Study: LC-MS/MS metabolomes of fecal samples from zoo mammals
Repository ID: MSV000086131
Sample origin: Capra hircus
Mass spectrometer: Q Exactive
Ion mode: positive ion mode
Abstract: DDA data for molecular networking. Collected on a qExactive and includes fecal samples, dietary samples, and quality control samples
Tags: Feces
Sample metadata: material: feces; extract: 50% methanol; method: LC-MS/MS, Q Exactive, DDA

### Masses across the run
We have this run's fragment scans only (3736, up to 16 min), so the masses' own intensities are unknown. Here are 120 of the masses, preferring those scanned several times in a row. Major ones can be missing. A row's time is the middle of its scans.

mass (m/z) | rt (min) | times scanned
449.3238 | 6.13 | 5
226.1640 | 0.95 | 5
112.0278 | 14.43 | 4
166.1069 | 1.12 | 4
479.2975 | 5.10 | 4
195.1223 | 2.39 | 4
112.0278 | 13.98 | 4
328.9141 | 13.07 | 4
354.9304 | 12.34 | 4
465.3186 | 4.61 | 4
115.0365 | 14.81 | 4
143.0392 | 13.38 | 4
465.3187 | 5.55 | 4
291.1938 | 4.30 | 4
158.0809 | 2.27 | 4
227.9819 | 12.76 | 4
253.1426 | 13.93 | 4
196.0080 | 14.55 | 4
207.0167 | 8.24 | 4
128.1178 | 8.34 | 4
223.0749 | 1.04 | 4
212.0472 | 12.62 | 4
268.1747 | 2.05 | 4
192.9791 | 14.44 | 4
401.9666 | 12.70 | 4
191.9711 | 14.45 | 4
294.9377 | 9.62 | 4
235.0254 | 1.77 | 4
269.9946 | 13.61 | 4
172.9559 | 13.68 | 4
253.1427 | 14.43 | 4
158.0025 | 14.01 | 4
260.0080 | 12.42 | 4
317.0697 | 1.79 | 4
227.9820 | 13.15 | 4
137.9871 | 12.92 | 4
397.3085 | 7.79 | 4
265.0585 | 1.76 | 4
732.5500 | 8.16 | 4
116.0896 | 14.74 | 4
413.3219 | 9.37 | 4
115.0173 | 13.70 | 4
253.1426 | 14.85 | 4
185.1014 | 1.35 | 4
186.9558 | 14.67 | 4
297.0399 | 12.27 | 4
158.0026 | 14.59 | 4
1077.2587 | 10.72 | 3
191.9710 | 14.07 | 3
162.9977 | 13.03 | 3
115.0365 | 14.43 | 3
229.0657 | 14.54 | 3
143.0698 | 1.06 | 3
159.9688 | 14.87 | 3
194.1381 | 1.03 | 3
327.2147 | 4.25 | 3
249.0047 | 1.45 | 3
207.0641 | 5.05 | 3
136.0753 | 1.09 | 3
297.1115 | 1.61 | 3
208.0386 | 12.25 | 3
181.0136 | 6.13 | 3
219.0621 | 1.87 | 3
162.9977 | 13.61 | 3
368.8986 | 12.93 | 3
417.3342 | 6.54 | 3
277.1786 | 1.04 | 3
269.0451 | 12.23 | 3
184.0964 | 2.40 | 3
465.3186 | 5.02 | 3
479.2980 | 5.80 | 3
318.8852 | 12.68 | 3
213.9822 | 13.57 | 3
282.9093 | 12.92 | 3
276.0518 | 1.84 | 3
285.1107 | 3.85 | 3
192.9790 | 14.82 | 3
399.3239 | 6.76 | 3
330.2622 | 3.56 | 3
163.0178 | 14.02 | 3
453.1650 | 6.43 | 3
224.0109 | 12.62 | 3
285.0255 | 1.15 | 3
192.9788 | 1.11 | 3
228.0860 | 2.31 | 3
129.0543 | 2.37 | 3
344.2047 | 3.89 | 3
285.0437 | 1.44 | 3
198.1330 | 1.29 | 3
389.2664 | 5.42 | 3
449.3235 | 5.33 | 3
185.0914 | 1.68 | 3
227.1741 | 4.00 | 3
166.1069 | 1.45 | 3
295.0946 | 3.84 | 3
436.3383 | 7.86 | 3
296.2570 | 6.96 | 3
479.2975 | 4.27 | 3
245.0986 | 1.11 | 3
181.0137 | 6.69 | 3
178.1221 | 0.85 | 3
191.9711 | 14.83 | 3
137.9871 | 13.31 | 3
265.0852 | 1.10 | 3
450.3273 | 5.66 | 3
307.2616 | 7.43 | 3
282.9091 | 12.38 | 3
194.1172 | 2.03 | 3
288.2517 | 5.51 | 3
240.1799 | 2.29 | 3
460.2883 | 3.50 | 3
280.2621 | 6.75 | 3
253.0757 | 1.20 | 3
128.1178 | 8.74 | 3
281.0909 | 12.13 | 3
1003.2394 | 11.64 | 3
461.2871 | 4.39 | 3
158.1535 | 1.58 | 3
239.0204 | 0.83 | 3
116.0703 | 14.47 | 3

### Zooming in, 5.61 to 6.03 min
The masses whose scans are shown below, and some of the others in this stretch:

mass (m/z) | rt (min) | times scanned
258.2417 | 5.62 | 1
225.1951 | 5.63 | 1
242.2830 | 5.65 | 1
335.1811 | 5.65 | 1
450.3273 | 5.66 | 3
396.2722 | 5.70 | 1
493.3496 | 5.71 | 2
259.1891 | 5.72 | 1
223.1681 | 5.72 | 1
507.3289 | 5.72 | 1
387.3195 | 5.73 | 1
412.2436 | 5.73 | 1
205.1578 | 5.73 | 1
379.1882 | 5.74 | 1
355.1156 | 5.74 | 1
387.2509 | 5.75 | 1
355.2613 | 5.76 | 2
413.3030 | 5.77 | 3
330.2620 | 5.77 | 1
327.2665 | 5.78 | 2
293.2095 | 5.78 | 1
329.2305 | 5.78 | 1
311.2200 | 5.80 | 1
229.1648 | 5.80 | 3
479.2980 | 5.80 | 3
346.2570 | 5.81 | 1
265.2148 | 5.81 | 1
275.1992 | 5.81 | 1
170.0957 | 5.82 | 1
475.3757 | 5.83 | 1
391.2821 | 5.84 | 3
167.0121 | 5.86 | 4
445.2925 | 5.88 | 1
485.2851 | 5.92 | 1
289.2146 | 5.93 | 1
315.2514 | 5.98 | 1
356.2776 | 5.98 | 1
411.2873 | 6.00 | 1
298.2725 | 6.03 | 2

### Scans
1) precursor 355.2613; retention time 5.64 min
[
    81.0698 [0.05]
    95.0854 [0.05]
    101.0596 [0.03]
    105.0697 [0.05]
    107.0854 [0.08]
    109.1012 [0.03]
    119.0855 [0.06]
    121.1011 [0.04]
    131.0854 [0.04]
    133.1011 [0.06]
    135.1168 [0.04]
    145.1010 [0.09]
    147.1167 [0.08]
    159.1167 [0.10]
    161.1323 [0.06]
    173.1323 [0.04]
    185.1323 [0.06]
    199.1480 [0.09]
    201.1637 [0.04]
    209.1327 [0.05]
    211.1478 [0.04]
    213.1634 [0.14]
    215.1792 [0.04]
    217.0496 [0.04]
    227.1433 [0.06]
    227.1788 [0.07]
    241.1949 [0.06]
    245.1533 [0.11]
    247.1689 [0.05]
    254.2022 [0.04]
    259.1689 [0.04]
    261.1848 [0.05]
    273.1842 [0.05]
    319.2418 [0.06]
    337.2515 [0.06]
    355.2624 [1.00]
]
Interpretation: Composition C24H35O2+; not identified further.
Annotated peaks:
81.0698 C6H9+
95.0854 C7H11+
101.0596 C5H9O2+
105.0697 C8H9+
107.0854 C8H11+
109.1012 C8H13+
119.0855 C9H11+
121.1011 C9H13+
131.0854 C10H11+
133.1011 C10H13+
135.1168 C10H15+
145.1010 C11H13+
147.1167 C11H15+
159.1167 C12H15+
161.1323 C12H17+
173.1323 C13H17+
185.1323 C14H17+
199.1480 C15H19+
201.1637 C15H21+
209.1327 C16H17+
211.1478 C16H19+
213.1634 C16H21+
215.1792 C16H23+
227.1433 C16H19O+
227.1788 C17H23+
241.1949 C18H25+
245.1533 C16H21O2+
247.1689 C16H23O2+
254.2022 C19H26+•
259.1689 C17H23O2+
261.1848 C17H25O2+
273.1842 C18H25O2+
319.2418 C24H31+
337.2515 C24H33O+
355.2624 precursor

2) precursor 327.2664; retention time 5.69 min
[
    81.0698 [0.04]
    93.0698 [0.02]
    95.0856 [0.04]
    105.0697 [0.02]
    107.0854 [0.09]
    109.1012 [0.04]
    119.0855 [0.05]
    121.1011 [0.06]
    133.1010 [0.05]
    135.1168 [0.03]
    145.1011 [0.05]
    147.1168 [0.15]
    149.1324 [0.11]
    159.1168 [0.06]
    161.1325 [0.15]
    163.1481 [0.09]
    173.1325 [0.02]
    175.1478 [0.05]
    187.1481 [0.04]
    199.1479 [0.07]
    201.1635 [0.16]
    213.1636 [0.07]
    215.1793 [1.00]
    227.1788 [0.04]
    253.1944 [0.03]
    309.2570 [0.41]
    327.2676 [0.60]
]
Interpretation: Composition C23H35O+; not identified further. Likely class: Steroids and steroid derivatives.
Annotated peaks:
95.0856 C7H11+
107.0854 C8H11+
119.0855 C9H11+
121.1011 C9H13+
133.1010 C10H13+
145.1011 C11H13+
147.1168 C11H15+
149.1324 C11H17+
159.1168 C12H15+
161.1325 C12H17+
163.1481 C12H19+
175.1478 C13H19+
199.1479 C15H19+
201.1635 C15H21+
213.1636 C16H21+
215.1793 C16H23+
227.1788 C17H23+
309.2570 C23H33+
327.2676 precursor

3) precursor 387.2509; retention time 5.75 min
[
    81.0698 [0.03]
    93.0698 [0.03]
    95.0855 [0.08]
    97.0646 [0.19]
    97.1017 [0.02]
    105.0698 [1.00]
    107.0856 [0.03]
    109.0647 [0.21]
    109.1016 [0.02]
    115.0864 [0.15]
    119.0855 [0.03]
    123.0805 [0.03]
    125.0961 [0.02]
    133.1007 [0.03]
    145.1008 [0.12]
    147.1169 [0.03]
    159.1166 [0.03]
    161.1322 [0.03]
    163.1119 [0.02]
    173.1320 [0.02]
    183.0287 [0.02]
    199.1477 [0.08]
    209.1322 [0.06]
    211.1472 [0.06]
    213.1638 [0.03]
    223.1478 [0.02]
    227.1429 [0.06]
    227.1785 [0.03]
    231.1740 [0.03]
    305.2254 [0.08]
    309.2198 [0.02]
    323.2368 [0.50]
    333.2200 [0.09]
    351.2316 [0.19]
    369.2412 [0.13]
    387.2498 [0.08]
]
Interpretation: Composition C24H35O4+; not identified further. Likely class: Steroids and steroid derivatives.
Annotated peaks:
95.0855 C7H11+
97.0646 C6H9O+
105.0698 C8H9+
109.0647 C7H9O+
145.1008 C11H13+
199.1477 C15H19+
209.1322 C16H17+
211.1472 C16H19+
227.1429 C16H19O+
305.2254 C23H29+
323.2368 C23H31O+
333.2200 C24H29O+
351.2316 C24H31O2+
369.2412 C24H33O3+
387.2498 precursor

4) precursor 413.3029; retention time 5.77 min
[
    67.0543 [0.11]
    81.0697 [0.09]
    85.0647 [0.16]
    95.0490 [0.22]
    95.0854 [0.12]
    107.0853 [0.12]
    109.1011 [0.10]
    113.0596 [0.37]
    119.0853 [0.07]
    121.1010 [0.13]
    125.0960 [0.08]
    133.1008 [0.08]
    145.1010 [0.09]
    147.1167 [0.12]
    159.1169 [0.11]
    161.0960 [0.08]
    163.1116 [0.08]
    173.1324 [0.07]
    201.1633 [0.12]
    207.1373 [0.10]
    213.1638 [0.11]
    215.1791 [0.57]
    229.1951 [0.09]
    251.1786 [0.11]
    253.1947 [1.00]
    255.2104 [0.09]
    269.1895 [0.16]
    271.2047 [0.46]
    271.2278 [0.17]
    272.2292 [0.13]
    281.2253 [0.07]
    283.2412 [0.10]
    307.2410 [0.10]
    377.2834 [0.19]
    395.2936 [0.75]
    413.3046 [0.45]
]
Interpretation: Composition C27H41O3+; not identified further.
Annotated peaks:
67.0543 C5H7+
81.0697 C6H9+
85.0647 C5H9O+
95.0490 C6H7O+
95.0854 C7H11+
107.0853 C8H11+
109.1011 C8H13+
113.0596 C6H9O2+
119.0853 C9H11+
121.1010 C9H13+
125.0960 C8H13O+
133.1008 C10H13+
145.1010 C11H13+
147.1167 C11H15+
159.1169 C12H15+
161.0960 C11H13O+
163.1116 C11H15O+
173.1324 C13H17+
201.1633 C15H21+
207.1373 C13H19O2+
213.1638 C16H21+
215.1791 C16H23+
229.1951 C17H25+
251.1786 C19H23+
253.1947 C19H25+
255.2104 C19H27+
269.1895 C19H25O+
271.2047 C19H27O+
271.2278 C16H31O3+
281.2253 C21H29+
283.2412 C21H31+
307.2410 C23H31+
377.2834 C27H37O+
395.2936 C27H39O2+
413.3046 precursor

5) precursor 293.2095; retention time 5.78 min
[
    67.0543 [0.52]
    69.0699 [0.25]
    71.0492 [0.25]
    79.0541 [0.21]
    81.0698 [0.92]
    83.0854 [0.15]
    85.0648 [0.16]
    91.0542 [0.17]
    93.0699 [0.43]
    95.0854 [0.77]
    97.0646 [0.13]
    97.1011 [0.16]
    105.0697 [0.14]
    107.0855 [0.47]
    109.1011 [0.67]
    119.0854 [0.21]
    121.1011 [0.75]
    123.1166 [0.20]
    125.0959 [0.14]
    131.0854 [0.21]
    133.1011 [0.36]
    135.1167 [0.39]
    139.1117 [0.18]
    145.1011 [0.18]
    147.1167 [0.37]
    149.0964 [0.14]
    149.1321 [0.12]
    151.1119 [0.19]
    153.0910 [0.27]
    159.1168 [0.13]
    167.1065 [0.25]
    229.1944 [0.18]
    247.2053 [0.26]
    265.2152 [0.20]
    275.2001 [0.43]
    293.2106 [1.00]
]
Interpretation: Composition C18H29O3+; not identified further.
Annotated peaks:
67.0543 C5H7+
69.0699 C5H9+
71.0492 C4H7O+
79.0541 C6H7+
81.0698 C6H9+
83.0854 C6H11+
85.0648 C5H9O+
91.0542 C7H7+
93.0699 C7H9+
95.0854 C7H11+
97.0646 C6H9O+
97.1011 C7H13+
105.0697 C8H9+
107.0855 C8H11+
109.1011 C8H13+
119.0854 C9H11+
121.1011 C9H13+
123.1166 C9H15+
125.0959 C8H13O+
131.0854 C10H11+
133.1011 C10H13+
135.1167 C10H15+
139.1117 C9H15O+
145.1011 C11H13+
147.1167 C11H15+
149.0964 C10H13O+
149.1321 C11H17+
151.1119 C10H15O+
153.0910 C9H13O2+
159.1168 C12H15+
167.1065 C10H15O2+
229.1944 C17H25+
247.2053 C17H27O+
265.2152 C17H29O2+
275.2001 C18H27O2+
293.2106 precursor

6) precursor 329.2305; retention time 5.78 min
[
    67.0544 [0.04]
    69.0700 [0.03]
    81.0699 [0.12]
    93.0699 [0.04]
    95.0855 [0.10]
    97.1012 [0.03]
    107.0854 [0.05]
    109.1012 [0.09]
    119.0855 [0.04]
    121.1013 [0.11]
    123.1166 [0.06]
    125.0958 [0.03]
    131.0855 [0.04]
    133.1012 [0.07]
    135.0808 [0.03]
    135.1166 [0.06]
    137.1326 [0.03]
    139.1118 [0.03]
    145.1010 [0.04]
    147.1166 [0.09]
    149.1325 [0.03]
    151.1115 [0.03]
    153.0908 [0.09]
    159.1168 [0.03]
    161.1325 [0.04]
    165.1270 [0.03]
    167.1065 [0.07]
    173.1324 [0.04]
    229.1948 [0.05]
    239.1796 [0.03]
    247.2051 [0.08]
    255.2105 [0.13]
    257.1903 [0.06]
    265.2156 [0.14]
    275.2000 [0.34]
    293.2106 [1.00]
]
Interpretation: Composition C18H33O5+; not identified further. Likely class: Fatty Acyls.
Annotated peaks:
81.0699 C6H9+
95.0855 C7H11+
107.0854 C8H11+
109.1012 C8H13+
121.1013 C9H13+
123.1166 C9H15+
131.0855 C10H11+
133.1012 C10H13+
135.1166 C10H15+
147.1166 C11H15+
153.0908 C9H13O2+
167.1065 C10H15O2+
229.1948 C17H25+
247.2051 C17H27O+
257.1903 C18H25O+
265.2156 C17H29O2+
275.2000 C18H27O2+
293.2106 C18H29O3+

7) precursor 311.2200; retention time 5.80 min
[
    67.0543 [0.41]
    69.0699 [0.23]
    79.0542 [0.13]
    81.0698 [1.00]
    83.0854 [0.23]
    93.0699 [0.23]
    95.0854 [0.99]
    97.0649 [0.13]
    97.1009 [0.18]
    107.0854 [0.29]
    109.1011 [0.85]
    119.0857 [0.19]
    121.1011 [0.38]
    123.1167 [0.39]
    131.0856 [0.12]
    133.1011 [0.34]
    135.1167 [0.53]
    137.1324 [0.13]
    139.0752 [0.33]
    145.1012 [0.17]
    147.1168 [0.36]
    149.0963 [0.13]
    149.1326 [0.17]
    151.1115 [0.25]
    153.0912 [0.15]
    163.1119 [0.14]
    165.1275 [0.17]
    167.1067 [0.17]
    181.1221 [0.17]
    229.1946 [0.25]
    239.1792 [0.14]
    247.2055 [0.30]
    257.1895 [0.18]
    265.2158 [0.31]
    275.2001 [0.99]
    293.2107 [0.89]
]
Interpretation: Composition C18H31O4+; not identified further. Likely class: Fatty Acyls.
Annotated peaks:
67.0543 C5H7+
69.0699 C5H9+
79.0542 C6H7+
81.0698 C6H9+
83.0854 C6H11+
93.0699 C7H9+
95.0854 C7H11+
97.0649 C6H9O+
97.1009 C7H13+
107.0854 C8H11+
109.1011 C8H13+
119.0857 C9H11+
121.1011 C9H13+
123.1167 C9H15+
131.0856 C10H11+
133.1011 C10H13+
135.1167 C10H15+
137.1324 C10H17+
139.0752 C8H11O2+
145.1012 C11H13+
147.1168 C11H15+
149.0963 C10H13O+
149.1326 C11H17+
151.1115 C10H15O+
153.0912 C9H13O2+
163.1119 C11H15O+
165.1275 C11H17O+
167.1067 C10H15O2+
181.1221 C11H17O2+
229.1946 C17H25+
239.1792 C18H23+
247.2055 C17H27O+
257.1895 C18H25O+
265.2158 C17H29O2+
275.2001 C18H27O2+
293.2107 C18H29O3+

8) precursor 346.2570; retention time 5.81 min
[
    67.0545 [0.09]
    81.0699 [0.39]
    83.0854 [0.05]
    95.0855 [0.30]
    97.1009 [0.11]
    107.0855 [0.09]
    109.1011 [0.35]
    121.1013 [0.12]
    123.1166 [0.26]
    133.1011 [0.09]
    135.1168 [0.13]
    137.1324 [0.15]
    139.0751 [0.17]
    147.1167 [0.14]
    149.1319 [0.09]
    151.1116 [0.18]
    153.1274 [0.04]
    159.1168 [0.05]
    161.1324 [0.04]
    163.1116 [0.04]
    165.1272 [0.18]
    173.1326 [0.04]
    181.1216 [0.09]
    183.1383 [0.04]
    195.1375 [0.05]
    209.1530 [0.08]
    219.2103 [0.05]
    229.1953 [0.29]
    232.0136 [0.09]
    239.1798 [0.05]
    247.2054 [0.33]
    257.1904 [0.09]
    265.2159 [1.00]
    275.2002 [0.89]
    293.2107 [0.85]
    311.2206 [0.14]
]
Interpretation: Level 3: related to the [M+NH4]+ ion of bempedoic acid, CC(C)(CCCCCC(O)CCCCCC(C)(C)C(=O)O)C(=O)O, with -CH4 (-16.0313 Da). Likely C18H32O5, observed as [M+NH4]+. The scaffold is a hypothesis.
Annotated peaks:
67.0545 C5H7+
81.0699 C6H9+
83.0854 C6H11+
95.0855 C7H11+
97.1009 C7H13+
107.0855 C8H11+
109.1011 C8H13+
121.1013 C9H13+
123.1166 C9H15+
133.1011 C10H13+
135.1168 C10H15+
137.1324 C10H17+
147.1167 C11H15+
149.1319 C11H17+
151.1116 C10H15O+
153.1274 C10H17O+
165.1272 C11H17O+
173.1326 C13H17+
219.2103 C16H27+
229.1953 C17H25+
247.2054 C17H27O+
257.1904 C18H25O+
265.2159 C17H29O2+
275.2002 C18H27O2+
293.2107 C18H29O3+
311.2206 C18H31O4+

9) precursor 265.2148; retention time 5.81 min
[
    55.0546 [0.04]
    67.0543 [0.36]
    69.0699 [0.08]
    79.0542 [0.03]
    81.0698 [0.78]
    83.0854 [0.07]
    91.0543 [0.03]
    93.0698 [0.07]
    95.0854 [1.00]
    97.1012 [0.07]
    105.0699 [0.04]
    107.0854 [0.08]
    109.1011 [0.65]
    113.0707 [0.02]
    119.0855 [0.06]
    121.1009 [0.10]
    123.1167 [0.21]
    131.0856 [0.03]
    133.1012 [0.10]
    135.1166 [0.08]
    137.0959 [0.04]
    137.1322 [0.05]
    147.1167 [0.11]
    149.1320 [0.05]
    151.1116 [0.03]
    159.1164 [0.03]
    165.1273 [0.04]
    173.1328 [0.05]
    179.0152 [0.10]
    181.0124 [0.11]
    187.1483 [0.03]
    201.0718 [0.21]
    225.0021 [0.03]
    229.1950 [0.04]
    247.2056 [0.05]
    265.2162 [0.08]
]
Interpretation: Composition C17H29O2+; not identified further.
Annotated peaks:
55.0546 C4H7+
67.0543 C5H7+
69.0699 C5H9+
81.0698 C6H9+
83.0854 C6H11+
93.0698 C7H9+
95.0854 C7H11+
97.1012 C7H13+
107.0854 C8H11+
109.1011 C8H13+
119.0855 C9H11+
121.1009 C9H13+
123.1167 C9H15+
133.1012 C10H13+
135.1166 C10H15+
137.1322 C10H17+
147.1167 C11H15+
149.1320 C11H17+
247.2056 C17H27O+
265.2162 precursor

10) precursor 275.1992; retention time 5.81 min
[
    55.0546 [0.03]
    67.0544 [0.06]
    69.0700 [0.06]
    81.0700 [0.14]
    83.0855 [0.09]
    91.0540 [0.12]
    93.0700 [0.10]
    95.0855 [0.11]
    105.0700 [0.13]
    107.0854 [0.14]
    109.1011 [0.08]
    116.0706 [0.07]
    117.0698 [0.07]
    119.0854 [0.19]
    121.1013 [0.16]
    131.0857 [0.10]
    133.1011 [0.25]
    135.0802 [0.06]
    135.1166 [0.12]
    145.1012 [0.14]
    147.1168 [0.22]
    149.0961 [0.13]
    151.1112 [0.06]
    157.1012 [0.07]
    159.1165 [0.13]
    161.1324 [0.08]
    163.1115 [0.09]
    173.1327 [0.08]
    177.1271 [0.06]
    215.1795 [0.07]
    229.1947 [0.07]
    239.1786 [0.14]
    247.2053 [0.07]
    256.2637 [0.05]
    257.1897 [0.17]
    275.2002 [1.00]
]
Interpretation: Composition C18H27O2+; not identified further. Likely class: Fatty Acyls. Possibly formed in the source.
Annotated peaks:
55.0546 C4H7+
67.0544 C5H7+
69.0700 C5H9+
81.0700 C6H9+
83.0855 C6H11+
91.0540 C7H7+
93.0700 C7H9+
95.0855 C7H11+
105.0700 C8H9+
107.0854 C8H11+
109.1011 C8H13+
117.0698 C9H9+
119.0854 C9H11+
121.1013 C9H13+
131.0857 C10H11+
133.1011 C10H13+
135.0802 C9H11O+
135.1166 C10H15+
145.1012 C11H13+
147.1168 C11H15+
149.0961 C10H13O+
151.1112 C10H15O+
157.1012 C12H13+
159.1165 C12H15+
161.1324 C12H17+
163.1115 C11H15O+
173.1327 C13H17+
177.1271 C12H17O+
215.1795 C16H23+
229.1947 C17H25+
239.1786 C18H23+
247.2053 C17H27O+
257.1897 C18H25O+
275.2002 precursor

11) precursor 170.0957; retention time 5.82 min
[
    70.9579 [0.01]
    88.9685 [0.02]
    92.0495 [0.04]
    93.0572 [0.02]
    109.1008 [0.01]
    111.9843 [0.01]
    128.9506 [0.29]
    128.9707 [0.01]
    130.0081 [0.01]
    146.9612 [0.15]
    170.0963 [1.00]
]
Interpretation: Tentative composition C12H12N+.

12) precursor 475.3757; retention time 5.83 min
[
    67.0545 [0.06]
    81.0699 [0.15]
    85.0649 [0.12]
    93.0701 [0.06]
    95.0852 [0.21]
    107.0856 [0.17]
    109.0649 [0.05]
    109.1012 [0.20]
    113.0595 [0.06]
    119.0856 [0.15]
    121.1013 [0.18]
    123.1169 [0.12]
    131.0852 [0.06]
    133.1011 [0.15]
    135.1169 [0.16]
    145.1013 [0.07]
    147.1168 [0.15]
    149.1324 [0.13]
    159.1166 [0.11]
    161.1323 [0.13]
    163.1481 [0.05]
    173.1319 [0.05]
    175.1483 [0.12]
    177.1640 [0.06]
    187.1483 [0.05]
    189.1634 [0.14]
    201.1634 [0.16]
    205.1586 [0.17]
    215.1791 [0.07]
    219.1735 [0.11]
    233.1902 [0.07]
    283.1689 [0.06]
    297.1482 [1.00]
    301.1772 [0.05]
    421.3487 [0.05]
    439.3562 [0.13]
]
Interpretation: Ion C30H51O4+, likely [M+H]+ of C30H50O4; structure open.
Annotated peaks:
67.0545 C5H7+
81.0699 C6H9+
85.0649 C5H9O+
93.0701 C7H9+
95.0852 C7H11+
107.0856 C8H11+
109.0649 C7H9O+
109.1012 C8H13+
113.0595 C6H9O2+
119.0856 C9H11+
121.1013 C9H13+
123.1169 C9H15+
131.0852 C10H11+
133.1011 C10H13+
135.1169 C10H15+
145.1013 C11H13+
147.1168 C11H15+
149.1324 C11H17+
159.1166 C12H15+
161.1323 C12H17+
163.1481 C12H19+
173.1319 C13H17+
175.1483 C13H19+
177.1640 C13H21+
187.1483 C14H19+
189.1634 C14H21+
201.1634 C15H21+
205.1586 C14H21O+
215.1791 C16H23+
219.1735 C15H23O+
233.1902 C16H25O+
439.3562 C30H47O2+

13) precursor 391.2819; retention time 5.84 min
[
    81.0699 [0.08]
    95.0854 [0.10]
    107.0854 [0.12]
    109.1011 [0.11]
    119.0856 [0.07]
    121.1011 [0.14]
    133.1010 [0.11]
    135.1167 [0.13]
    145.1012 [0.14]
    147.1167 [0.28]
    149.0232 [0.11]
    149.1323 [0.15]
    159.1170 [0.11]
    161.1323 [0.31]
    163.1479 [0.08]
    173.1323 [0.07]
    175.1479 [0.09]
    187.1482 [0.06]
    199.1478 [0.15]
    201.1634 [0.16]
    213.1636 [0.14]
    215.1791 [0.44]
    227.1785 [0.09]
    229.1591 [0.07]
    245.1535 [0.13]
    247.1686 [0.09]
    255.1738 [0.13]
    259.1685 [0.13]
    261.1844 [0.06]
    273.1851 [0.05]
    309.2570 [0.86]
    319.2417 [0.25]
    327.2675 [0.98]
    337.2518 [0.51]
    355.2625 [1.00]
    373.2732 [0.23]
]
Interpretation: C24H38O4, seen as [M+H]+. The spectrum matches 12-Ketolithocholic acid, CC(CCC(=O)O)C1CCC2C3CCC4CC(O)CCC4(C)C3CC(=O)C12C (MSI level 2). A positional isomer or stereoisomer could give the same spectrum. Belongs to Lipids and lipid-like molecules > Steroids and steroid derivatives.
Annotated peaks:
95.0854 C7H11+
107.0854 C8H11+
109.1011 C8H13+
119.0856 C9H11+
121.1011 C9H13+
133.1010 C10H13+
135.1167 C10H15+
145.1012 C11H13+
147.1167 C11H15+
149.1323 C11H17+
159.1170 C12H15+
161.1323 C12H17+
163.1479 C12H19+
173.1323 C13H17+
175.1479 C13H19+
187.1482 C14H19+
199.1478 C15H19+
201.1634 C15H21+
213.1636 C16H21+
215.1791 C16H23+
227.1785 C17H23+
229.1591 C16H21O+
245.1535 C16H21O2+
247.1686 C16H23O2+
259.1685 C17H23O2+
261.1844 C17H25O2+
309.2570 C23H33+
319.2417 C24H31+
327.2675 C23H35O+
337.2518 C24H33O+
355.2625 C24H35O2+
373.2732 C24H37O3+

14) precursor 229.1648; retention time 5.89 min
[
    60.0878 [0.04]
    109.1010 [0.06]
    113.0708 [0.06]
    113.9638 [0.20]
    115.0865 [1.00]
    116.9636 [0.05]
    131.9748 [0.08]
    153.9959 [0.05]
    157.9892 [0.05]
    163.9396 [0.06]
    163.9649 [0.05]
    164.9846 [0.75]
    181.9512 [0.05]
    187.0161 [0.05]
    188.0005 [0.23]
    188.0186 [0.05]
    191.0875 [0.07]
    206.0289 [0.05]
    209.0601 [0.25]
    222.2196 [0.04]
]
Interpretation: Composition C10H21N4O2+; not identified further. A better scan would help confirm this.

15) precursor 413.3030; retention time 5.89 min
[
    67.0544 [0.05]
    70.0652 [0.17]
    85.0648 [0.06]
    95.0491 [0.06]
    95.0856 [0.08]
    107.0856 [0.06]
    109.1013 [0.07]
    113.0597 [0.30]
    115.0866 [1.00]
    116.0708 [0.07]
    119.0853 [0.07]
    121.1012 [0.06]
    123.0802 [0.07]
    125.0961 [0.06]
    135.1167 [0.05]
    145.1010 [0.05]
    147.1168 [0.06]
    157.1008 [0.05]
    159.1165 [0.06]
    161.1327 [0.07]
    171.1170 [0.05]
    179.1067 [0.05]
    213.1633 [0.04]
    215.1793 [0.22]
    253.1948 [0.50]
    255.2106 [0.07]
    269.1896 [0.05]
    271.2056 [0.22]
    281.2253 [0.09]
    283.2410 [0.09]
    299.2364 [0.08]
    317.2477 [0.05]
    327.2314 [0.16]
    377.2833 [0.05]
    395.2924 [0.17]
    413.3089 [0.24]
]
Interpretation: Small ions: 161.1327 C12H17+, 159.1165 C12H15+, 157.1008 C12H13+, 147.1168 C11H15+, 145.1010 C11H13+, 135.1167 C10H15+, 125.0961 C8H13O+, 123.0802 C8H11O+, 121.1012 C9H13+, 119.0853 C9H11+, 116.0708 C5H10NO2+, 115.0866 C5H11N2O+, 113.0597 C6H9O2+, 109.1013 C8H13+, 107.0856 C8H11+, 95.0856 C7H11+, 95.0491 C6H7O+, 85.0648 C5H9O+, 70.0652 C4H8N+.

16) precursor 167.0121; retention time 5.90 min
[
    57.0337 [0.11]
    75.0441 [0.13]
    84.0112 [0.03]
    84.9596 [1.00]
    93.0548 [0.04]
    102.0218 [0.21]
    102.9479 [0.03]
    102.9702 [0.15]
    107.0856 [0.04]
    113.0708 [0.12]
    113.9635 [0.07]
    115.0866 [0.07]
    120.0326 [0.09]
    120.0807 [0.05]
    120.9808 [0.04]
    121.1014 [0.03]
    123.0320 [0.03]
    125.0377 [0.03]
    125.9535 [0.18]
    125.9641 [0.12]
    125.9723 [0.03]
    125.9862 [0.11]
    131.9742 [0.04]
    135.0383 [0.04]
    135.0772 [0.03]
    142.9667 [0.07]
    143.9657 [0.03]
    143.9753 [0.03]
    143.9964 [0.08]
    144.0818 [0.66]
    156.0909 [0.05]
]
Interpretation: Reads as calcium adduct ion (CaC5H7N2O2+).

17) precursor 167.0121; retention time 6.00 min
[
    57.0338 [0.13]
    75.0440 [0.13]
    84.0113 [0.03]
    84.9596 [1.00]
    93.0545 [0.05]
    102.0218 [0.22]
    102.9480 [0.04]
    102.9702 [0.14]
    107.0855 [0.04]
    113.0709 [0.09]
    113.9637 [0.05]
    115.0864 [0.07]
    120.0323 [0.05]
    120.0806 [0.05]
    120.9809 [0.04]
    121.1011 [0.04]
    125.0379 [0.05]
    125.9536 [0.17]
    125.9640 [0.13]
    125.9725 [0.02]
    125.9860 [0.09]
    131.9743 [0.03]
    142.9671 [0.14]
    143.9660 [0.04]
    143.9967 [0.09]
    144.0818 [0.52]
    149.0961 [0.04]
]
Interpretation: Reads as calcium adduct ion (CaC5H7N2O2+).

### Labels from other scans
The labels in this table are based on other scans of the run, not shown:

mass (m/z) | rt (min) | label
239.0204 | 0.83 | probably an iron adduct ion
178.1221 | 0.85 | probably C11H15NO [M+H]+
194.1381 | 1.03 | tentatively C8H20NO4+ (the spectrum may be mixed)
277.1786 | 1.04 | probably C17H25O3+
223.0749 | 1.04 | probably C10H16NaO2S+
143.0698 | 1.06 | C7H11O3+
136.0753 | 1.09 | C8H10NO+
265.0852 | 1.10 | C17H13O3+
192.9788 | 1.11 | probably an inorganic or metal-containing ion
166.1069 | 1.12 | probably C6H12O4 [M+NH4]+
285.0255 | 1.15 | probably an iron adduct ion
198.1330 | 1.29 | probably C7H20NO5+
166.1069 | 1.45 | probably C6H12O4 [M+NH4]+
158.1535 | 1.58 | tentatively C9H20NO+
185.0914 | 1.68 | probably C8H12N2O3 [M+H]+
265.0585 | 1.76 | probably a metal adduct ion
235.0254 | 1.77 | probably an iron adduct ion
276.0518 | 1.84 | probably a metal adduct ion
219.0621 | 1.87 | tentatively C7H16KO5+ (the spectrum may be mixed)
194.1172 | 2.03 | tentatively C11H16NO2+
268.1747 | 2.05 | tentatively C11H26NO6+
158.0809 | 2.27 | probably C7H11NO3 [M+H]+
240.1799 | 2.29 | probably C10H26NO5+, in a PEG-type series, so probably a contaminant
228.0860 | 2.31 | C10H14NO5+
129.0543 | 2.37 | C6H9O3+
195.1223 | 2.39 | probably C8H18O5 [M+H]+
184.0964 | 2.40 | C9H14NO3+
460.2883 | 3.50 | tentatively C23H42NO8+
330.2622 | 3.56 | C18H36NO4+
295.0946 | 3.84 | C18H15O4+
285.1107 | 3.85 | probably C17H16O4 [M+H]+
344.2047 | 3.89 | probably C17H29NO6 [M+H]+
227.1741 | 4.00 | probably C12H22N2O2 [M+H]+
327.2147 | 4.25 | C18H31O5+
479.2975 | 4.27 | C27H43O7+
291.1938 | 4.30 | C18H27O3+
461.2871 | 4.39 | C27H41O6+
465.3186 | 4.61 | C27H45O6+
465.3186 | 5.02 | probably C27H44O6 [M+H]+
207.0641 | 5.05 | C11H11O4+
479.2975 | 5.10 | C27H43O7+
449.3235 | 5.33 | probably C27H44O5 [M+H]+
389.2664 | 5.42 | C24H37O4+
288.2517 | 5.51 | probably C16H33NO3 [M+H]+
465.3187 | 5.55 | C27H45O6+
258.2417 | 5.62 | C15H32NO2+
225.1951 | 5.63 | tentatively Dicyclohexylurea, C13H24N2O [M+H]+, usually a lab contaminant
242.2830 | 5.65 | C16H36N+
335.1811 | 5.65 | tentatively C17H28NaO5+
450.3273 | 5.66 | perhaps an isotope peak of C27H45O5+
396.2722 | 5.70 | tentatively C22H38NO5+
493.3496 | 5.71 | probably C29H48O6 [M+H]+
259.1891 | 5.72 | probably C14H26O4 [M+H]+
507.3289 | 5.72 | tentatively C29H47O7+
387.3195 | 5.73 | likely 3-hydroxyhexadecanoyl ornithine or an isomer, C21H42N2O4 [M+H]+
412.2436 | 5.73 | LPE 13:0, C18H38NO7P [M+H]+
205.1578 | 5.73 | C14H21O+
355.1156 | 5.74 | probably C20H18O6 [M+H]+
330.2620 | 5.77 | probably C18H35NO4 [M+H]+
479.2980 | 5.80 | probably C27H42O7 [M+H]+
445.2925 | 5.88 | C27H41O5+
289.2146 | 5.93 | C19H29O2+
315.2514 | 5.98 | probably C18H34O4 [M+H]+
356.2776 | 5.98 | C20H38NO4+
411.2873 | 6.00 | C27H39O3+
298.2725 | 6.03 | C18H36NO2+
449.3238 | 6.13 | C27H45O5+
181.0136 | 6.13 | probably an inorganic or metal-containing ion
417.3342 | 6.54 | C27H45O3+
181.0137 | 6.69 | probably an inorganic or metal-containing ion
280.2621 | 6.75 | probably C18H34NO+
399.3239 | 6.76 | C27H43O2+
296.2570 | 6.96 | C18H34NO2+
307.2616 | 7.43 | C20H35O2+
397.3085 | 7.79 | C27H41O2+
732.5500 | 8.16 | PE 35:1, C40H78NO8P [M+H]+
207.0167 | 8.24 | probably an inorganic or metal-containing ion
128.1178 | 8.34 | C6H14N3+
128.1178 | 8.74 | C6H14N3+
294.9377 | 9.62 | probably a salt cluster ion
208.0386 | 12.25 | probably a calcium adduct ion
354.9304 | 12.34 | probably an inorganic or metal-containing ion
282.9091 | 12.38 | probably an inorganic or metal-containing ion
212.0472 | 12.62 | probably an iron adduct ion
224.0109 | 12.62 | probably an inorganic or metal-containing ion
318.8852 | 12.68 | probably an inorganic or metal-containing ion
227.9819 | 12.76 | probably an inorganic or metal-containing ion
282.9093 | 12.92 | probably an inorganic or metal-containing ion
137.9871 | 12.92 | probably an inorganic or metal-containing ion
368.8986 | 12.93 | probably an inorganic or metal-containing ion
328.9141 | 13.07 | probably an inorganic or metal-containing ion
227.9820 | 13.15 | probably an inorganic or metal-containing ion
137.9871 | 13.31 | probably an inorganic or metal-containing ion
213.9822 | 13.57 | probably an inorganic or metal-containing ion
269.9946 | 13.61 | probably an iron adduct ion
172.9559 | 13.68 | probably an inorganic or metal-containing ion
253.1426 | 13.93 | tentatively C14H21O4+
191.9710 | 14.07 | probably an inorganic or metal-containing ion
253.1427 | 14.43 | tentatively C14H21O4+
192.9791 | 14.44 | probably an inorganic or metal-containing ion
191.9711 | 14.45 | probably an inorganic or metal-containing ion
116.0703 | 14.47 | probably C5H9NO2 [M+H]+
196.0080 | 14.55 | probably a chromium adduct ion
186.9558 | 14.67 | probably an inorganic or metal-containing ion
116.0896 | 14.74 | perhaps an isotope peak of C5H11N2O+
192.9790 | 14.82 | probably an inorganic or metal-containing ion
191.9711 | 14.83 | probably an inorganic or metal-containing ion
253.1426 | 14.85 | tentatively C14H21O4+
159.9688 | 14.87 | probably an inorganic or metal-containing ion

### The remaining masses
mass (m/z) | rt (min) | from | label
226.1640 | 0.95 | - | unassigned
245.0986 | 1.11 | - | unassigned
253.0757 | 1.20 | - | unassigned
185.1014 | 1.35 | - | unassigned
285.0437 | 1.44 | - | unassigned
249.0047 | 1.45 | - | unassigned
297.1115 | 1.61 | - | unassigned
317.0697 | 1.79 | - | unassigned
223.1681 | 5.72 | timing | probably [M+H-2H2O]+ of the molecule that gives 259.1891 (C14H26O4)
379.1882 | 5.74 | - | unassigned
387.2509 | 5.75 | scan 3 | C24H35O4+
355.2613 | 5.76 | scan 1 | C24H35O2+
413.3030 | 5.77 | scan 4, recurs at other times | C27H41O3+ (perhaps background, or a peak's tail)
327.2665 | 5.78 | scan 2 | C23H35O+
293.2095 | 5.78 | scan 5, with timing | probably [M+H-2H2O]+ of the molecule that gives 346.2570 (C18H32O5)
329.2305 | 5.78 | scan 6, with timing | probably [M+H]+ of the molecule that gives 346.2570 (C18H32O5)
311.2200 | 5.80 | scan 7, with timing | probably [M+H-H2O]+ of the molecule that gives 346.2570 (C18H32O5)
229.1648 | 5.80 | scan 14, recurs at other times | probably C10H21N4O2+ (perhaps background, or a peak's tail)
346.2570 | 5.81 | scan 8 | probably C18H32O5 [M+NH4]+
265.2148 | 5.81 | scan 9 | C17H29O2+
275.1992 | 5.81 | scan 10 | C18H27O2+
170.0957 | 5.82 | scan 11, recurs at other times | tentatively C12H12N+ (perhaps background, or a peak's tail)
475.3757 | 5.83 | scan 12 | probably C30H50O4 [M+H]+
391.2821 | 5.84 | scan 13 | putatively 12-Ketolithocholic acid, C24H38O4 [M+H]+
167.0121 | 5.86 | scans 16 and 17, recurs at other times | probably a calcium adduct ion (perhaps background, or a peak's tail)
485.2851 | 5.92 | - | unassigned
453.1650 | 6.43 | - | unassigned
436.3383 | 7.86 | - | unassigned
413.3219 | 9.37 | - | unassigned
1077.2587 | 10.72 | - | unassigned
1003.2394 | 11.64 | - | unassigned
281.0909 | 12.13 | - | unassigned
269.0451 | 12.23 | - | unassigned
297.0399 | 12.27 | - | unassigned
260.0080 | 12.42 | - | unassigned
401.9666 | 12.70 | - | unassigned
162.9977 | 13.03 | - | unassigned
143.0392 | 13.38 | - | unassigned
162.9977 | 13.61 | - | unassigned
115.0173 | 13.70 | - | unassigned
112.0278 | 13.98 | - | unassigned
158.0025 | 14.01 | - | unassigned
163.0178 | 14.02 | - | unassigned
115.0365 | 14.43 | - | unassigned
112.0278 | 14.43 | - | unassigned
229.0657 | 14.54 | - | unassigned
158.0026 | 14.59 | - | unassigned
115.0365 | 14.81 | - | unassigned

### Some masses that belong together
- At 5.72 min, 2 masses probably come from one molecule, C14H26O4: 259.1891 [M+H]+ and 223.1681 [M+H-2H2O]+.
- At 5.81 min, 4 masses probably come from one molecule, C18H32O5: 346.2570 [M+NH4]+, 329.2305 [M+H]+, 311.2200 [M+H-H2O]+ and 293.2095 [M+H-2H2O]+.